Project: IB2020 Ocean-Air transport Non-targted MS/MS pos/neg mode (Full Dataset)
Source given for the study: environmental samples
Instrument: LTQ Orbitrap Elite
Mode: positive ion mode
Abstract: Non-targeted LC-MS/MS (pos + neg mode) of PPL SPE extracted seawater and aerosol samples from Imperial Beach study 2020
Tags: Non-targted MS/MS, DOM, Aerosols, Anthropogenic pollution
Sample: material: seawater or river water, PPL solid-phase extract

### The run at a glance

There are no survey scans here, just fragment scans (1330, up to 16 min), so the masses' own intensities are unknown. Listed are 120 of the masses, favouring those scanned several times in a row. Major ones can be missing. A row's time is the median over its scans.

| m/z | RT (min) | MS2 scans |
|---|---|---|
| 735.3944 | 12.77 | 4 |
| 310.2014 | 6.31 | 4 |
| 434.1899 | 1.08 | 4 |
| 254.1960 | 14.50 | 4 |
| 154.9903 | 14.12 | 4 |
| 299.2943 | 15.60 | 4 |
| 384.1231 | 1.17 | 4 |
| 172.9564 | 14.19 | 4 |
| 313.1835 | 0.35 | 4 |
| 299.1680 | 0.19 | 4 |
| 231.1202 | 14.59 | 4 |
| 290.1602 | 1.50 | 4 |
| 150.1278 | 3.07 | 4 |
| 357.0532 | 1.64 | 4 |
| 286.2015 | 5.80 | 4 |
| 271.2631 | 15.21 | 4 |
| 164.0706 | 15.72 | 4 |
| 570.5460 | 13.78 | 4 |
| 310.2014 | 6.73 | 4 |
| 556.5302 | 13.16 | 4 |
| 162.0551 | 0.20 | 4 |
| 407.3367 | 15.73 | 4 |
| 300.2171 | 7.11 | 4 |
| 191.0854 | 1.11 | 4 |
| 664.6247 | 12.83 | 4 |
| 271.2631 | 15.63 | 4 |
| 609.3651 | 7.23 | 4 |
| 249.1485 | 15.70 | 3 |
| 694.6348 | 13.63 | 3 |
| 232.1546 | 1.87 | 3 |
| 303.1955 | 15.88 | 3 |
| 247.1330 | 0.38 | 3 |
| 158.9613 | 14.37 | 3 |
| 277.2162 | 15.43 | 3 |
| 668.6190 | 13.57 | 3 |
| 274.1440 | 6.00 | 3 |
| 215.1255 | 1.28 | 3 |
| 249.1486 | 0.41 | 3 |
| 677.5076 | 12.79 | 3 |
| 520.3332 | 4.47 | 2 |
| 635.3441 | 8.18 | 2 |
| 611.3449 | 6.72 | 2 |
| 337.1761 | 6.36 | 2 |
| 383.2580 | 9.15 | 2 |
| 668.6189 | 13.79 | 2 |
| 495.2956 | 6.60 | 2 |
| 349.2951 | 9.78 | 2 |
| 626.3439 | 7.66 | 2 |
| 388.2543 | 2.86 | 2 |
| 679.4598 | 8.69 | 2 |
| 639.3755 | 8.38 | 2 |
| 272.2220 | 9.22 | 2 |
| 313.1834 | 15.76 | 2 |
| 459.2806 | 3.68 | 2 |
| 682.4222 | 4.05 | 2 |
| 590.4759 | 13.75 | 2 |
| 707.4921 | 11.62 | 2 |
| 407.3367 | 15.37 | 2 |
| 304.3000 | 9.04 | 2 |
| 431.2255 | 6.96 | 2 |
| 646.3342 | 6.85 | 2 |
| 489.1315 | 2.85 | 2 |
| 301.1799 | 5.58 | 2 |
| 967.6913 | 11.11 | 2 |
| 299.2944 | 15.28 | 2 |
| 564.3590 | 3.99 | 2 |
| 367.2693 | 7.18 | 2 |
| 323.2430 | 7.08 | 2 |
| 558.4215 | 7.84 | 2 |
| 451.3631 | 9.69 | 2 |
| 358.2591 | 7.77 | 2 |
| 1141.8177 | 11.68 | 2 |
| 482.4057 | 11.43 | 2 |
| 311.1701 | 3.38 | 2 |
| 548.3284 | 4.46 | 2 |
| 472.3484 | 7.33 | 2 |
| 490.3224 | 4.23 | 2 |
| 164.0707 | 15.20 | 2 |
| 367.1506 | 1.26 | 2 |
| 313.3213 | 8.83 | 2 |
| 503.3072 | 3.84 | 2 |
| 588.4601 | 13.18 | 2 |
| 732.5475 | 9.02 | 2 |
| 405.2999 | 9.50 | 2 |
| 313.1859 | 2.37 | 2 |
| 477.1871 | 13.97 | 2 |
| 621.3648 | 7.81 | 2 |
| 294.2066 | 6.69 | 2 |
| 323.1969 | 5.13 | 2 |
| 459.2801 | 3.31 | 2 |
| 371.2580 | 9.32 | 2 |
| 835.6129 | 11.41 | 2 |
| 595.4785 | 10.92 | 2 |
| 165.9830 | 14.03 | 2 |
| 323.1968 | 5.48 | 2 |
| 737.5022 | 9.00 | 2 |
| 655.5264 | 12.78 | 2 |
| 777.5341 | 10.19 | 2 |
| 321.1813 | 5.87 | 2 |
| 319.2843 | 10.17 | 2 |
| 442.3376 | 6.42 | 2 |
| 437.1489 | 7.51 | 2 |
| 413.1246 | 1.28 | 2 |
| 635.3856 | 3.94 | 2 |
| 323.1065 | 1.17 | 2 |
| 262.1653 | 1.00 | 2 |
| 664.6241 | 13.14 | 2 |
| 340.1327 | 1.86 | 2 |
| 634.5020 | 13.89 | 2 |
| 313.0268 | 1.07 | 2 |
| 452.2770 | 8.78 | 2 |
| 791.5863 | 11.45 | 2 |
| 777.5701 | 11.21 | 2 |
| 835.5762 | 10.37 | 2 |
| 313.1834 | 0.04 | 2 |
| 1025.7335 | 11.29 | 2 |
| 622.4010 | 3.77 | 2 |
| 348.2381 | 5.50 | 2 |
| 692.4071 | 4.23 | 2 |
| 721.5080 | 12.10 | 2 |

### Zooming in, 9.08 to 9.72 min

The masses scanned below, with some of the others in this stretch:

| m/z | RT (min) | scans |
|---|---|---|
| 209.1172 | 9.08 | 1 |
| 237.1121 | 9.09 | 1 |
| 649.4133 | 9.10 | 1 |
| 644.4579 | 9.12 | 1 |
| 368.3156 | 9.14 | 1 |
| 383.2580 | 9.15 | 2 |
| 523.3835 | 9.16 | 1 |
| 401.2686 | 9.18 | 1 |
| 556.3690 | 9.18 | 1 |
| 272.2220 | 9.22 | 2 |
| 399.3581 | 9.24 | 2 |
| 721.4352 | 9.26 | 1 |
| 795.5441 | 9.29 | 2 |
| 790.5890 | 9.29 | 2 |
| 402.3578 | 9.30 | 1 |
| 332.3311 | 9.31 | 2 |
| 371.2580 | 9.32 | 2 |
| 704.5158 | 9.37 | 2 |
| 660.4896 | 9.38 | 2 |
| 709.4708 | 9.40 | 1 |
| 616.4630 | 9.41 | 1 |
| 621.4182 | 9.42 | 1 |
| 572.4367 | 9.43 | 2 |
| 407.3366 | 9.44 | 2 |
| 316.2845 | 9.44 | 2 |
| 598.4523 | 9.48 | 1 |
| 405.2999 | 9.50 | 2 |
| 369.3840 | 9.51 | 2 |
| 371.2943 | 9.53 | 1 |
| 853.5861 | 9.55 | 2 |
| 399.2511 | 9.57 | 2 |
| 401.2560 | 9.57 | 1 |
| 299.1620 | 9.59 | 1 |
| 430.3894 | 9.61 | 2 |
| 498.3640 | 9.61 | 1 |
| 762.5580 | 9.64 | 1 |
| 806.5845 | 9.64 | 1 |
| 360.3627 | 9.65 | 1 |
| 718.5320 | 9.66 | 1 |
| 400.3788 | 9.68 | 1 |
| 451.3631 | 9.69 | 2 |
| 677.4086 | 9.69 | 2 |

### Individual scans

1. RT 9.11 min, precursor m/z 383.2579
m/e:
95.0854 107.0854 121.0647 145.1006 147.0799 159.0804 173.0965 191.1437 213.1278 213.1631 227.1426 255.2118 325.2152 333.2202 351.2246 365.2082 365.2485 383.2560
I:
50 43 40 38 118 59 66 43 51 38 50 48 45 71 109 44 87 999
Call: Ion formula probably C25H35O3+. Estimated probability 0.89.
Fragment ions: 95.0854 C7H11+ | 107.0854 C8H11+ | 121.0647 C8H9O+ | 145.1006 C11H13+ | 147.0799 C10H11O+ | 159.0804 C11H11O+ | 213.1631 C16H21+ (C9H14O3 lost) | 227.1426 C16H19O+ (C9H16O2 lost) | 325.2152 C22H29O2+ (C3H6O lost) | 333.2202 C24H29O+ | 383.2560 C25H35O3+ (precursor)

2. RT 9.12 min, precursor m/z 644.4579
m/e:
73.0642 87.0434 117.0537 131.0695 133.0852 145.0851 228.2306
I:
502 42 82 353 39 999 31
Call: C31H66NO12+; most likely C31H62O12 as [M+NH4]+. No structure assigned. Estimated probability 0.93.
Fragment ions: 73.0642 C4H9O+ | 87.0434 C4H7O2+ | 117.0537 C5H9O3+ | 131.0695 C6H11O3+ | 145.0851 C7H13O3+
Chance of each structure for C31H62O12 [M+NH4]+: CCCCCCCCOCCOCCOCCOCCOCCOCCOCCOCCOCCOCCC(=O)OCC (48%) | none of these (52%)

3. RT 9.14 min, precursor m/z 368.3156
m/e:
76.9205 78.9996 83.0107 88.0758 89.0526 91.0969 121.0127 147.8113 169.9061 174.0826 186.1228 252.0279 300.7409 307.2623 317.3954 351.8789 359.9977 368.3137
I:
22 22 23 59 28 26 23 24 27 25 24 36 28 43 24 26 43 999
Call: Ion formula probably C22H42NO3+.

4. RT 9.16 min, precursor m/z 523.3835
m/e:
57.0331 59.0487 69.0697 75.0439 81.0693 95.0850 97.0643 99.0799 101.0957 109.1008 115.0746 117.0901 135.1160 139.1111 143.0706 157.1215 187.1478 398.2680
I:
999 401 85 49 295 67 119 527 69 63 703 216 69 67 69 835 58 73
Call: C27H55O9+; most likely C27H54O9 as [M+H]+. No structure assigned. Estimated probability 0.90. Class: Organooxygen compounds.
Fragment ions: 57.0331 C3H5O+ | 59.0487 C3H7O+ | 69.0697 C5H9+ | 75.0439 C3H7O2+ | 81.0693 C6H9+ | 95.0850 C7H11+ | 97.0643 C6H9O+ | 99.0799 C6H11O+ | 101.0957 C6H13O+ | 109.1008 C8H13+ | 115.0746 C6H11O2+ | 117.0901 C6H13O2+ | 135.1160 C10H15+ | 139.1111 C9H15O+ | 143.0706 C7H11O3+ | 157.1215 C9H17O2+ | 187.1478 C14H19+
Chance of each structure: PPG (9), CC(O)COC(C)COC(C)COC(C)COC(C)COC(C)COC(C)COC(C)COC(C)CO as [M+H-H2O]+ (16%) | C=CCOCC(C)OCC(C)OCC(C)OCC(C)OCC(C)OCC(C)OCC(C)OCC(C)O as [M+H]+ (in silico) (14%) | C=CCOC(C)COC(C)COC(C)COC(C)COC(C)COC(C)COC(C)COC(C)CO as [M+H]+ (in silico) (3%) | none of these (67%)

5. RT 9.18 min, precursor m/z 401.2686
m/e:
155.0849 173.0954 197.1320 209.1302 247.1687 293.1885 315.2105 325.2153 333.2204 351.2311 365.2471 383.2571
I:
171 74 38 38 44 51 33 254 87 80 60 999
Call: The ion is C25H37O4+. Estimated probability 0.99.
Fragment ions: 155.0849 C12H11+ | 173.0954 C12H13O+ | 247.1687 C16H23O2+ (C9H14O2 lost) | 325.2153 C22H29O2+ (C3H8O2 lost) | 333.2204 C24H29O+ | 351.2311 C24H31O2+ | 365.2471 C25H33O2+ (2 H2O lost) | 383.2571 C25H35O3+ (H2O lost)

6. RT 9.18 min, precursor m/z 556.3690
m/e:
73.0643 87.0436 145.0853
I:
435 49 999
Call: C26H54NO11+; most likely C26H50O11 as [M+NH4]+. No structure assigned. Estimated probability 0.73.
Fragment ions: 73.0643 C4H9O+ | 87.0436 C4H7O2+ | 145.0853 C7H13O3+

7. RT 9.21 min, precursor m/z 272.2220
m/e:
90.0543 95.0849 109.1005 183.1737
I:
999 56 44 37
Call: Likely 2-(dodecanoylamino)propanoic acid, CCCCCCCCCCCC(=O)NC(C)C(=O)O or a close isomer (C15H29NO3, [M+H]+). Estimated probability 0.83. Class: Carboxylic acids and derivatives.
Fragment ions: 90.0543 C3H8NO2+ (C12H22O lost) | 95.0849 C7H11+ (C8H19NO3 lost) | 109.1005 C8H13+ (C7H17NO3 lost)
Chance of each structure for C15H29NO3 [M+H]+: 2-(dodecanoylamino)propanoic acid, CCCCCCCCCCCC(=O)NC(C)C(=O)O (41%) | N-Dodecanoyl-N-methylglycine, CCCCCCCCCCCC(=O)N(C)CC(=O)O (17%) | none of these (42%)

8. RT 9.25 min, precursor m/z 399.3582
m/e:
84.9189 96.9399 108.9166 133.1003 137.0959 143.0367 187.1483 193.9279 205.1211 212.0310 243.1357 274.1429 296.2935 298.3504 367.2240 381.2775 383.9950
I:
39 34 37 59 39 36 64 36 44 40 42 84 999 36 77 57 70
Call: C23H47N2O3+; most likely C23H46N2O3 as [M+H]+. No structure assigned. Estimated probability 0.91. Class: Carboxylic acids and derivatives.
Fragment ions: 133.1003 C10H13+ | 187.1483 C14H19+ | 205.1211 C13H17O2+ | 296.2935 C19H38NO+ (C4H9NO2 lost)
Chance of each structure for C23H46N2O3 [M+H]+: pendecamaine, CCCCCCCCCCCCCCCC(=O)NCCC[N+](C)(C)CC(=O)[O-] (41%) | none of these (59%)

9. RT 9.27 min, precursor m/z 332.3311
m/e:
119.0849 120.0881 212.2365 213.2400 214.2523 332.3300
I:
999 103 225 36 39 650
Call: Likely dodecyl-[(4-ethylphenyl)methyl]-dimethylazanium, CCCCCCCCCCCC[N+](C)(C)Cc1ccc(CC)cc1 or a close isomer (C23H42N, [M]+). Estimated probability 0.72. Class: Benzene and substituted derivatives.
Fragment ions: 119.0849 C9H11+ | 212.2365 C14H30N+ (C9H12 lost) | 332.3300 C23H42N+ (precursor)

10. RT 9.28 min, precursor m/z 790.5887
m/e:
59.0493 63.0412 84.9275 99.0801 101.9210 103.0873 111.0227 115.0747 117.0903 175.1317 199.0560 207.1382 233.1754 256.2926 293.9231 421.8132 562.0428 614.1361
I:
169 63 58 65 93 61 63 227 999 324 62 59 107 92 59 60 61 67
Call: Tentatively CC(O)COC(C)COC(C)COC(C)COC(C)COC(C)COC(C)COC(C)COC(C)COC(C)COC(C)COC(C)COC(C)CO (C39H80O14, [M+NH4]+). Estimated probability 0.69. Class: Organooxygen compounds. This scan alone may not settle the call.
Fragment ions: 59.0493 C3H7O+ | 99.0801 C6H11O+ | 115.0747 C6H11O2+ | 117.0903 C6H13O2+ | 175.1317 C9H19O3+ | 233.1754 C15H23NO+•
Chance of each structure for C39H80O14 [M+NH4]+: CC(O)COC(C)COC(C)COC(C)COC(C)COC(C)COC(C)COC(C)COC(C)COC(C)COC(C)COC(C)COC(C)CO (69%) | none of these (31%)

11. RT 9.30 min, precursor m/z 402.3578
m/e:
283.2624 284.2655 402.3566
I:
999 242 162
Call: Likely 2-hexadecanoyloxyethyl-bis(2-hydroxyethyl)-methylazanium, CCCCCCCCCCCCCCCC(=O)OCC[N+](C)(CCO)CCO or a close isomer (C23H48NO4, [M]+). Estimated probability 0.70.
Fragment ions: 283.2624 C18H35O2+ (C5H13NO2 lost) | 402.3566 C23H48NO4+ (precursor)

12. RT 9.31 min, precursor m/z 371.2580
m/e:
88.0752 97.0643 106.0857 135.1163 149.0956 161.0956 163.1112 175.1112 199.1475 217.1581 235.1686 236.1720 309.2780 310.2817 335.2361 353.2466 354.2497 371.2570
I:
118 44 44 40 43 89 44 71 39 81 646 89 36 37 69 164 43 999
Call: [M+H]+ of C24H34O3, probably 3-oxochola-4,6-dien-24-oate, CC(CCC(=O)O)C1CCC2C3C=CC4=CC(=O)CCC4(C)C3CCC12C. Estimated probability 0.83. Class: Steroids and steroid derivatives.
Fragment ions: 97.0643 C6H9O+ | 135.1163 C10H15+ | 149.0956 C10H13O+ | 161.0956 C11H13O+ | 163.1112 C11H15O+ | 175.1112 C12H15O+ (C12H20O2 lost) | 199.1475 C15H19+ (C9H16O3 lost) | 217.1581 C15H21O+ (C9H14O2 lost) | 235.1686 C15H23O2+ (C9H12O lost) | 335.2361 C24H31O+ (2 H2O lost) | 353.2466 C24H33O2+ (H2O lost) | 371.2570 C24H35O3+ (precursor)
Chance of each structure for C24H34O3 [M+H]+: 3-oxochola-4,6-dien-24-oate, CC(CCC(=O)O)C1CCC2C3C=CC4=CC(=O)CCC4(C)C3CCC12C (83%) | C=CCC1CC2=CC(=O)CCC2(C)C2CCC3(C)C(CC(=O)O)CCC3C12 (3%) | none of these (14%)

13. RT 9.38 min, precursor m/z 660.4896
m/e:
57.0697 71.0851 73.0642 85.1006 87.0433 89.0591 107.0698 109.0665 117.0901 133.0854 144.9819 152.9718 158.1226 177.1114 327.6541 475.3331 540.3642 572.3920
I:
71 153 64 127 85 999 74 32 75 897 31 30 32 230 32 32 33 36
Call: Tentatively CCCCCCCCCCOCCOCCOCCOCCOCCOCCOCCOCCOCCOCCOCCO or a related isomer (C32H66O12, [M+NH4]+). Estimated probability 0.60. Class: Organooxygen compounds.
Fragment ions: 57.0697 C4H9+ | 71.0851 C5H11+ | 73.0642 C4H9O+ | 85.1006 C6H13+ | 87.0433 C4H7O2+ | 89.0591 C4H9O2+ | 107.0698 C4H11O3+ | 117.0901 C6H13O2+ | 133.0854 C6H13O3+ | 177.1114 C8H17O4+

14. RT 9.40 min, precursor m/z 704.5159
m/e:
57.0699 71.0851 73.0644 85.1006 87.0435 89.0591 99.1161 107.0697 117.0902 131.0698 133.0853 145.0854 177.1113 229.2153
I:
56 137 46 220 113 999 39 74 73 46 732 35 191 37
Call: Tentatively CCCCCCCCCCOCCOCCOCCOCCOCCOCCOCCOCCOCCOCCOCCOCCO or a related isomer (C34H70O13, [M+NH4]+). Estimated probability 0.57. Class: Organooxygen compounds.
Fragment ions: 57.0699 C4H9+ | 71.0851 C5H11+ | 73.0644 C4H9O+ | 85.1006 C6H13+ | 87.0435 C4H7O2+ | 89.0591 C4H9O2+ | 107.0697 C4H11O3+ | 117.0902 C6H13O2+ | 131.0698 C6H11O3+ | 133.0853 C6H13O3+ | 177.1113 C8H17O4+

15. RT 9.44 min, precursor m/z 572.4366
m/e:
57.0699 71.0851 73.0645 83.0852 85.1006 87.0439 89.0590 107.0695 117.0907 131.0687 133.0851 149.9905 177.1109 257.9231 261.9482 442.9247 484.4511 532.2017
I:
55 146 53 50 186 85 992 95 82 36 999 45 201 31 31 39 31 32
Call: Tentatively CCCCCCCCCCOCCOCCOCCOCCOCCOCCOCCOCCOCCO or a related isomer (C28H58O10, [M+NH4]+). Estimated probability 0.52. Class: Organooxygen compounds.
Fragment ions: 57.0699 C4H9+ | 71.0851 C5H11+ | 73.0645 C4H9O+ | 83.0852 C6H11+ | 85.1006 C6H13+ | 87.0439 C4H7O2+ | 89.0590 C4H9O2+ | 107.0695 C4H11O3+ | 117.0907 C6H13O2+ | 133.0851 C6H13O3+ | 177.1109 C8H17O4+

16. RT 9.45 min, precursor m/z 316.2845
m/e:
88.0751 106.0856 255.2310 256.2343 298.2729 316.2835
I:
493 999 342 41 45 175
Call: Likely N,N-bis(2-hydroxyethyl)tetradecanamide, CCCCCCCCCCCCCC(=O)N(CCO)CCO or a close isomer (C18H37NO3, [M+H]+). Estimated probability 0.73. Class: Fatty Acyls.
Fragment ions: 88.0751 C4H10NO+ | 106.0856 C4H12NO2+ | 255.2310 C16H31O2+ (C2H7NO lost) | 298.2729 C18H36NO2+ (H2O lost) | 316.2835 C18H38NO3+ (precursor)

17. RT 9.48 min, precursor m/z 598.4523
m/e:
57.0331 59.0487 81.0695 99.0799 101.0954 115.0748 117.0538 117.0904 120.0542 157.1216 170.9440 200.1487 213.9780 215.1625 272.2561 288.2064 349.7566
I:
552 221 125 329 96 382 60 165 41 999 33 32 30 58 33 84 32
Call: C30H64NO10+; most likely C30H60O10 as [M+NH4]+. No structure assigned. Estimated probability 0.93. Class: Organooxygen compounds.
Fragment ions: 57.0331 C3H5O+ | 59.0487 C3H7O+ | 81.0695 C6H9+ | 99.0799 C6H11O+ | 101.0954 C6H13O+ | 115.0748 C6H11O2+ | 117.0538 C5H9O3+ | 117.0904 C6H13O2+ | 157.1216 C9H17O2+ | 215.1625 C12H23O3+
Chance of each structure for C30H60O10 [M+NH4]+: C=CCOCC(C)OCC(C)OCC(C)OCC(C)OCC(C)OCC(C)OCC(C)OCC(C)OCC(C)O (in silico) (18%) | C=CCOC(C)COC(C)COC(C)COC(C)COC(C)COC(C)COC(C)COC(C)COC(C)CO (in silico) (5%) | none of these (77%)

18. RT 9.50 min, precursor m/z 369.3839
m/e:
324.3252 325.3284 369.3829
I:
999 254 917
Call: Likely Stearamidopropyl dimethylamine, CCCCCCCCCCCCCCCCCC(=O)NCCCN(C)C or a close isomer (C23H48N2O, [M+H]+). Estimated probability 0.80. Class: Fatty Acyls.
Fragment ions: 324.3252 C21H42NO+ (C2H7N lost) | 369.3829 C23H49N2O+ (precursor)

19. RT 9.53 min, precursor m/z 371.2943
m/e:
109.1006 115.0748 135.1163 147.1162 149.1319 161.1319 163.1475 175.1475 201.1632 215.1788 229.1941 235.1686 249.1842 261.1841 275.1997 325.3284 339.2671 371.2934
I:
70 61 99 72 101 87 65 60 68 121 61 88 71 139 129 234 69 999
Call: The ion is C25H39O2+. Estimated probability 1.00. Class: Steroids and steroid derivatives.
Fragment ions: 109.1006 C8H13+ | 115.0748 C6H11O2+ | 135.1163 C10H15+ | 147.1162 C11H15+ | 149.1319 C11H17+ | 161.1319 C12H17+ | 163.1475 C12H19+ | 175.1475 C13H19+ (C12H20O2 lost) | 201.1632 C15H21+ (C10H18O2 lost) | 215.1788 C16H23+ (C9H16O2 lost) | 229.1941 C17H25+ (C8H14O2 lost) | 235.1686 C15H23O2+ (C10H16 lost) | 249.1842 C16H25O2+ (C9H14 lost) | 261.1841 C17H25O2+ (C8H14 lost) | 275.1997 C18H27O2+ (C7H12 lost) | 339.2671 C24H35O+ (CH4O lost) | 371.2934 C25H39O2+ (precursor)

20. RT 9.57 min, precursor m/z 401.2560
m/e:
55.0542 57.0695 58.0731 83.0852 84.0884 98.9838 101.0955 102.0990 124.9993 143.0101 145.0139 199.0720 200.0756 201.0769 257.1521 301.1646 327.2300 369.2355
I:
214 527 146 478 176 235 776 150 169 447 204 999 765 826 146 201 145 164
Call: Low-mass fragments fit 101.0955 C6H13O+, 83.0852 C6H11+, 57.0695 C4H9+, 55.0542 C4H7+.

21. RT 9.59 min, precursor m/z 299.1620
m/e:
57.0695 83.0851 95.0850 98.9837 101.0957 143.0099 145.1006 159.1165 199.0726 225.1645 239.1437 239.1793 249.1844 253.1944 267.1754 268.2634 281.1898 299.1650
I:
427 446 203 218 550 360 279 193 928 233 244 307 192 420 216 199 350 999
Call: Tentatively Bis(2-butoxyethyl) hydrogen phosphate, CCCCOCCOP(=O)(O)OCCOCCCC (C12H27O6P, [M+H]+). Estimated probability 0.67. Class: Organic phosphoric acids and derivatives.
Fragment ions: 57.0695 C4H9+ | 83.0851 C6H11+ | 95.0850 C7H11+ | 98.9837 H4O4P+ | 101.0957 C6H13O+ (C6H15O5P lost) | 143.0099 C2H8O5P+ (C10H20O lost) | 145.1006 C11H13+ | 159.1165 C12H15+ | 199.0726 C6H16O5P+ (C6H12O lost)
Chance of each structure for C12H27O6P [M+H]+: Bis(2-butoxyethyl) hydrogen phosphate, CCCCOCCOP(=O)(O)OCCOCCCC (67%) | none of these (33%)

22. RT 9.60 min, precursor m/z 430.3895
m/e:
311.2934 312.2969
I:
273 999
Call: Ion formula probably C25H52NO4+. This scan alone may not settle the call. Much of the strong signal is not assigned to this ion.

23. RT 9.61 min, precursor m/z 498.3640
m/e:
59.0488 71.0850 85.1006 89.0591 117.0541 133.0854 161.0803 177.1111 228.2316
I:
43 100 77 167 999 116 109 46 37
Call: C24H52NO9+; most likely C24H48O9 as [M+NH4]+. No structure assigned. Estimated probability 0.99. Class: Carboxylic acids and derivatives.
Fragment ions: 59.0488 C3H7O+ | 71.0850 C5H11+ | 85.1006 C6H13+ | 89.0591 C4H9O2+ | 117.0541 C5H9O3+ | 133.0854 C6H13O3+ | 161.0803 C7H13O4+ | 177.1111 C8H17O4+
Chance of each structure for C24H48O9 [M+NH4]+: CCCCCCCCCOCCOCCOCCOCCOCCOCCOCC(=O)OC (in silico) (22%) | none of these (78%)

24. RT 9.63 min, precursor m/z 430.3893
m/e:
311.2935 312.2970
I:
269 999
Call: Ion formula probably C25H52NO4+. This scan alone may not settle the call. Much of the strong signal is not assigned to this ion.

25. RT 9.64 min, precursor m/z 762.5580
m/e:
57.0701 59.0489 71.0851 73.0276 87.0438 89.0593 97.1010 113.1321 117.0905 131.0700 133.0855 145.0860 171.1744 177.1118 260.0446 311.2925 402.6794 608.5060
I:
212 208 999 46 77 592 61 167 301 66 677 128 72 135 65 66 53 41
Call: C37H80NO14+; most likely C37H76O14 as [M+NH4]+. No structure assigned. Estimated probability 0.90. Class: Organooxygen compounds.
Fragment ions: 57.0701 C4H9+ | 59.0489 C3H7O+ | 71.0851 C5H11+ | 73.0276 C3H5O2+ | 87.0438 C4H7O2+ | 89.0593 C4H9O2+ | 97.1010 C7H13+ | 113.1321 C8H17+ | 117.0905 C6H13O2+ | 131.0700 C6H11O3+ | 133.0855 C6H13O3+ | 145.0860 C7H13O3+ | 171.1744 C11H23O+ | 177.1118 C8H17O4+ | 311.2925 C20H39O2+ | 608.5060 C33H70NO8+ (C4H10O6 lost)
Chance of each structure for C37H76O14 [M+NH4]+: CCCCCCCCOCC(C)OCC(C)OCC(C)OCCOCCOCCOCCOCCOCCOCCOCCOCCOCCO (in silico) (19%) | CCCCCCCCCCCOCCOCCOCCOCCOCCOCCOCCOCCOCCOCCOCCOCCOCCO (8%) | none of these (73%)

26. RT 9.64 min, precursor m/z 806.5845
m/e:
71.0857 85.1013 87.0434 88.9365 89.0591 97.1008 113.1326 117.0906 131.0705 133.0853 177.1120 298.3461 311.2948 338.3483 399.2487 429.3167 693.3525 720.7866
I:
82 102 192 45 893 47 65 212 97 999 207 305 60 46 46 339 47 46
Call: Ion formula probably C39H84NO15+. Estimated probability 0.90.
Fragment ions: 71.0857 C5H11+ | 85.1013 C6H13+ | 87.0434 C4H7O2+ | 89.0591 C4H9O2+ | 97.1008 C7H13+ | 113.1326 C8H17+ | 117.0906 C6H13O2+ | 131.0705 C6H11O3+ | 133.0853 C6H13O3+ | 177.1120 C8H17O4+ | 298.3461 C20H44N+

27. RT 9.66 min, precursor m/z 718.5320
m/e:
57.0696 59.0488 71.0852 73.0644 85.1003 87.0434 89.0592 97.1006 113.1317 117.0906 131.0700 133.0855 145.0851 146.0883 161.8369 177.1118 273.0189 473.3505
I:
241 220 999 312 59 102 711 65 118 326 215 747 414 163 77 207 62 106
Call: Tentatively CCCCCCCCCCCOCCOCCOCCOCCOCCOCCOCCOCCOCCOCCOCCOCCO or a related isomer (C35H72O13, [M+NH4]+). Estimated probability 0.52. Class: Organooxygen compounds.
Fragment ions: 57.0696 C4H9+ | 59.0488 C3H7O+ | 71.0852 C5H11+ | 73.0644 C4H9O+ | 85.1003 C6H13+ | 87.0434 C4H7O2+ | 89.0592 C4H9O2+ | 97.1006 C7H13+ | 113.1317 C8H17+ | 117.0906 C6H13O2+ | 131.0700 C6H11O3+ | 133.0855 C6H13O3+ | 145.0851 C7H13O3+ | 177.1118 C8H17O4+
Chance of each structure for C35H72O13 [M+NH4]+: CCCCCCCCCCCOCCOCCOCCOCCOCCOCCOCCOCCOCCOCCOCCOCCO (35%) | none of these (65%)

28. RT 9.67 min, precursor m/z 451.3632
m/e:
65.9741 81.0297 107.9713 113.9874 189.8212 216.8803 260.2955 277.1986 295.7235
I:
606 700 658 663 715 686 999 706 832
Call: The ion is C24H51O7+. This scan alone may not settle the call.

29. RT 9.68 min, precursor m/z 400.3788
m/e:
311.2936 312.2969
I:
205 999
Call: Ion formula probably C24H50NO3+. Much of the strong signal is not assigned to this ion.

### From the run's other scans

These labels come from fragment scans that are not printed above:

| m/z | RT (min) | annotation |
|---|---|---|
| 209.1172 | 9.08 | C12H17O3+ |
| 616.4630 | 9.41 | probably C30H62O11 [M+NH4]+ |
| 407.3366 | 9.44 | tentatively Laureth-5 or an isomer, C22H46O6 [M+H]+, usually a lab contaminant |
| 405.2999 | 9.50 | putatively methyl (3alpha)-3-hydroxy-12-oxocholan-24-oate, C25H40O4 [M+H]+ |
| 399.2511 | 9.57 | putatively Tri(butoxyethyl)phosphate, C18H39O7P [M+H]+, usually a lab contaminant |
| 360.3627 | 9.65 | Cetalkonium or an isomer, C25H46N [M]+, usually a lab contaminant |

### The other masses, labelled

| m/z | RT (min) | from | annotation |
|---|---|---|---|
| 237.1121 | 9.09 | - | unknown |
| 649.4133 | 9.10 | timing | probably [M+Na]+ of the molecule that gives 644.4579 (C31H62O12) |
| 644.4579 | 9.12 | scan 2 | probably C31H62O12 [M+NH4]+ |
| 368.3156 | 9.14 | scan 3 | tentatively C22H42NO3+ |
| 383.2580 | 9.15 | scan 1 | tentatively C25H35O3+ |
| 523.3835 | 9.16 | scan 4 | probably C27H54O9 [M+H]+ |
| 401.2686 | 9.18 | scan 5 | C25H37O4+ |
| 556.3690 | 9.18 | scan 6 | probably C26H50O11 [M+NH4]+ |
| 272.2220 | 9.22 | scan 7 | likely 2-(dodecanoylamino)propanoic acid or an isomer, C15H29NO3 [M+H]+ |
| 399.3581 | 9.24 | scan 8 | probably C23H46N2O3 [M+H]+ |
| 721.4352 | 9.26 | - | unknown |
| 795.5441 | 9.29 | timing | probably [M+Na]+ of the molecule that gives 790.5890 (C39H80O14), usually a lab contaminant |
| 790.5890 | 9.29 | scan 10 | tentatively CC(O)COC(C)COC(C)COC(C)COC(C)COC(C)COC(C)COC(C)COC(C)COC(C)COC(C)COC(C)COC(C)CO, C39H80O14 [M+NH4]+, usually a lab contaminant |
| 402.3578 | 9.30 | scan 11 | likely 2-hexadecanoyloxyethyl-bis(2-hydroxyethyl)-methylazanium or an isomer, C23H48NO4 [M]+, usually a lab contaminant |
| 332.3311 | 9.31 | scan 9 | likely dodecyl-[(4-ethylphenyl)methyl]-dimethylazanium or an isomer, C23H42N [M]+, usually a lab contaminant |
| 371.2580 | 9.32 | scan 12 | likely 3-oxochola-4,6-dien-24-oate, C24H34O3 [M+H]+ |
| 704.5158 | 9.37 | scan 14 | tentatively CCCCCCCCCCOCCOCCOCCOCCOCCOCCOCCOCCOCCOCCOCCOCCO or an isomer, C34H70O13 [M+NH4]+, usually a lab contaminant |
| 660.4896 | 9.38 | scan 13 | tentatively CCCCCCCCCCOCCOCCOCCOCCOCCOCCOCCOCCOCCOCCOCCO or an isomer, C32H66O12 [M+NH4]+, usually a lab contaminant |
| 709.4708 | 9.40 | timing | probably [M+Na]+ of the molecule that gives 704.5158 (C34H70O13), usually a lab contaminant |
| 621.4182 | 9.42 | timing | probably [M+Na]+ of the molecule that gives 616.4630 (C30H62O11) |
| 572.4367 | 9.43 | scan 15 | tentatively CCCCCCCCCCOCCOCCOCCOCCOCCOCCOCCOCCOCCO or an isomer, C28H58O10 [M+NH4]+, usually a lab contaminant |
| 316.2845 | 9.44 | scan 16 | likely N,N-bis(2-hydroxyethyl)tetradecanamide or an isomer, C18H37NO3 [M+H]+, usually a lab contaminant |
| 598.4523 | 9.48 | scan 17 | probably C30H60O10 [M+NH4]+ |
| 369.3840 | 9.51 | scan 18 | likely Stearamidopropyl dimethylamine or an isomer, C23H48N2O [M+H]+, usually a lab contaminant |
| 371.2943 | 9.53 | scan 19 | C25H39O2+ |
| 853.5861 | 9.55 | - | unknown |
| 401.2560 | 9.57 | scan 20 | unknown |
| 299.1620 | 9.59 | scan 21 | tentatively Bis(2-butoxyethyl) hydrogen phosphate, C12H27O6P [M+H]+, usually a lab contaminant |
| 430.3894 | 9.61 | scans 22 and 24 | tentatively C25H52NO4+ (the spectrum may be mixed) |
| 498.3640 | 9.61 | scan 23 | probably C24H48O9 [M+NH4]+ |
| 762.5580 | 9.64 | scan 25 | probably C37H76O14 [M+NH4]+ |
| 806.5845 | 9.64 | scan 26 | tentatively C39H84NO15+ |
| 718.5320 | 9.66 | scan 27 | tentatively CCCCCCCCCCCOCCOCCOCCOCCOCCOCCOCCOCCOCCOCCOCCOCCO or an isomer, C35H72O13 [M+NH4]+, usually a lab contaminant |
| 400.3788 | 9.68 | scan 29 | tentatively C24H50NO3+ (the spectrum may be mixed) |
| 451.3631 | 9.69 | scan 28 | probably C24H51O7+ |
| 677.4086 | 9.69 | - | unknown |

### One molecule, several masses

- At 9.12 min, 2 masses probably come from one molecule, C31H62O12: 644.4579 [M+NH4]+ and 649.4133 [M+Na]+.
- At 9.29 min, 2 masses probably come from one molecule, tentatively CC(O)COC(C)COC(C)COC(C)COC(C)COC(C)COC(C)COC(C)COC(C)COC(C)COC(C)COC(C)COC(C)CO (C39H80O14), usually a lab contaminant: 790.5890 [M+NH4]+ and 795.5441 [M+Na]+.
- At 9.37 min, 2 masses probably come from one molecule, tentatively CCCCCCCCCCOCCOCCOCCOCCOCCOCCOCCOCCOCCOCCOCCOCCO or an isomer (C34H70O13), usually a lab contaminant: 704.5158 [M+NH4]+ and 709.4708 [M+Na]+.
- At 9.41 min, 2 masses probably come from one molecule, C30H62O11: 616.4630 [M+NH4]+ and 621.4182 [M+Na]+.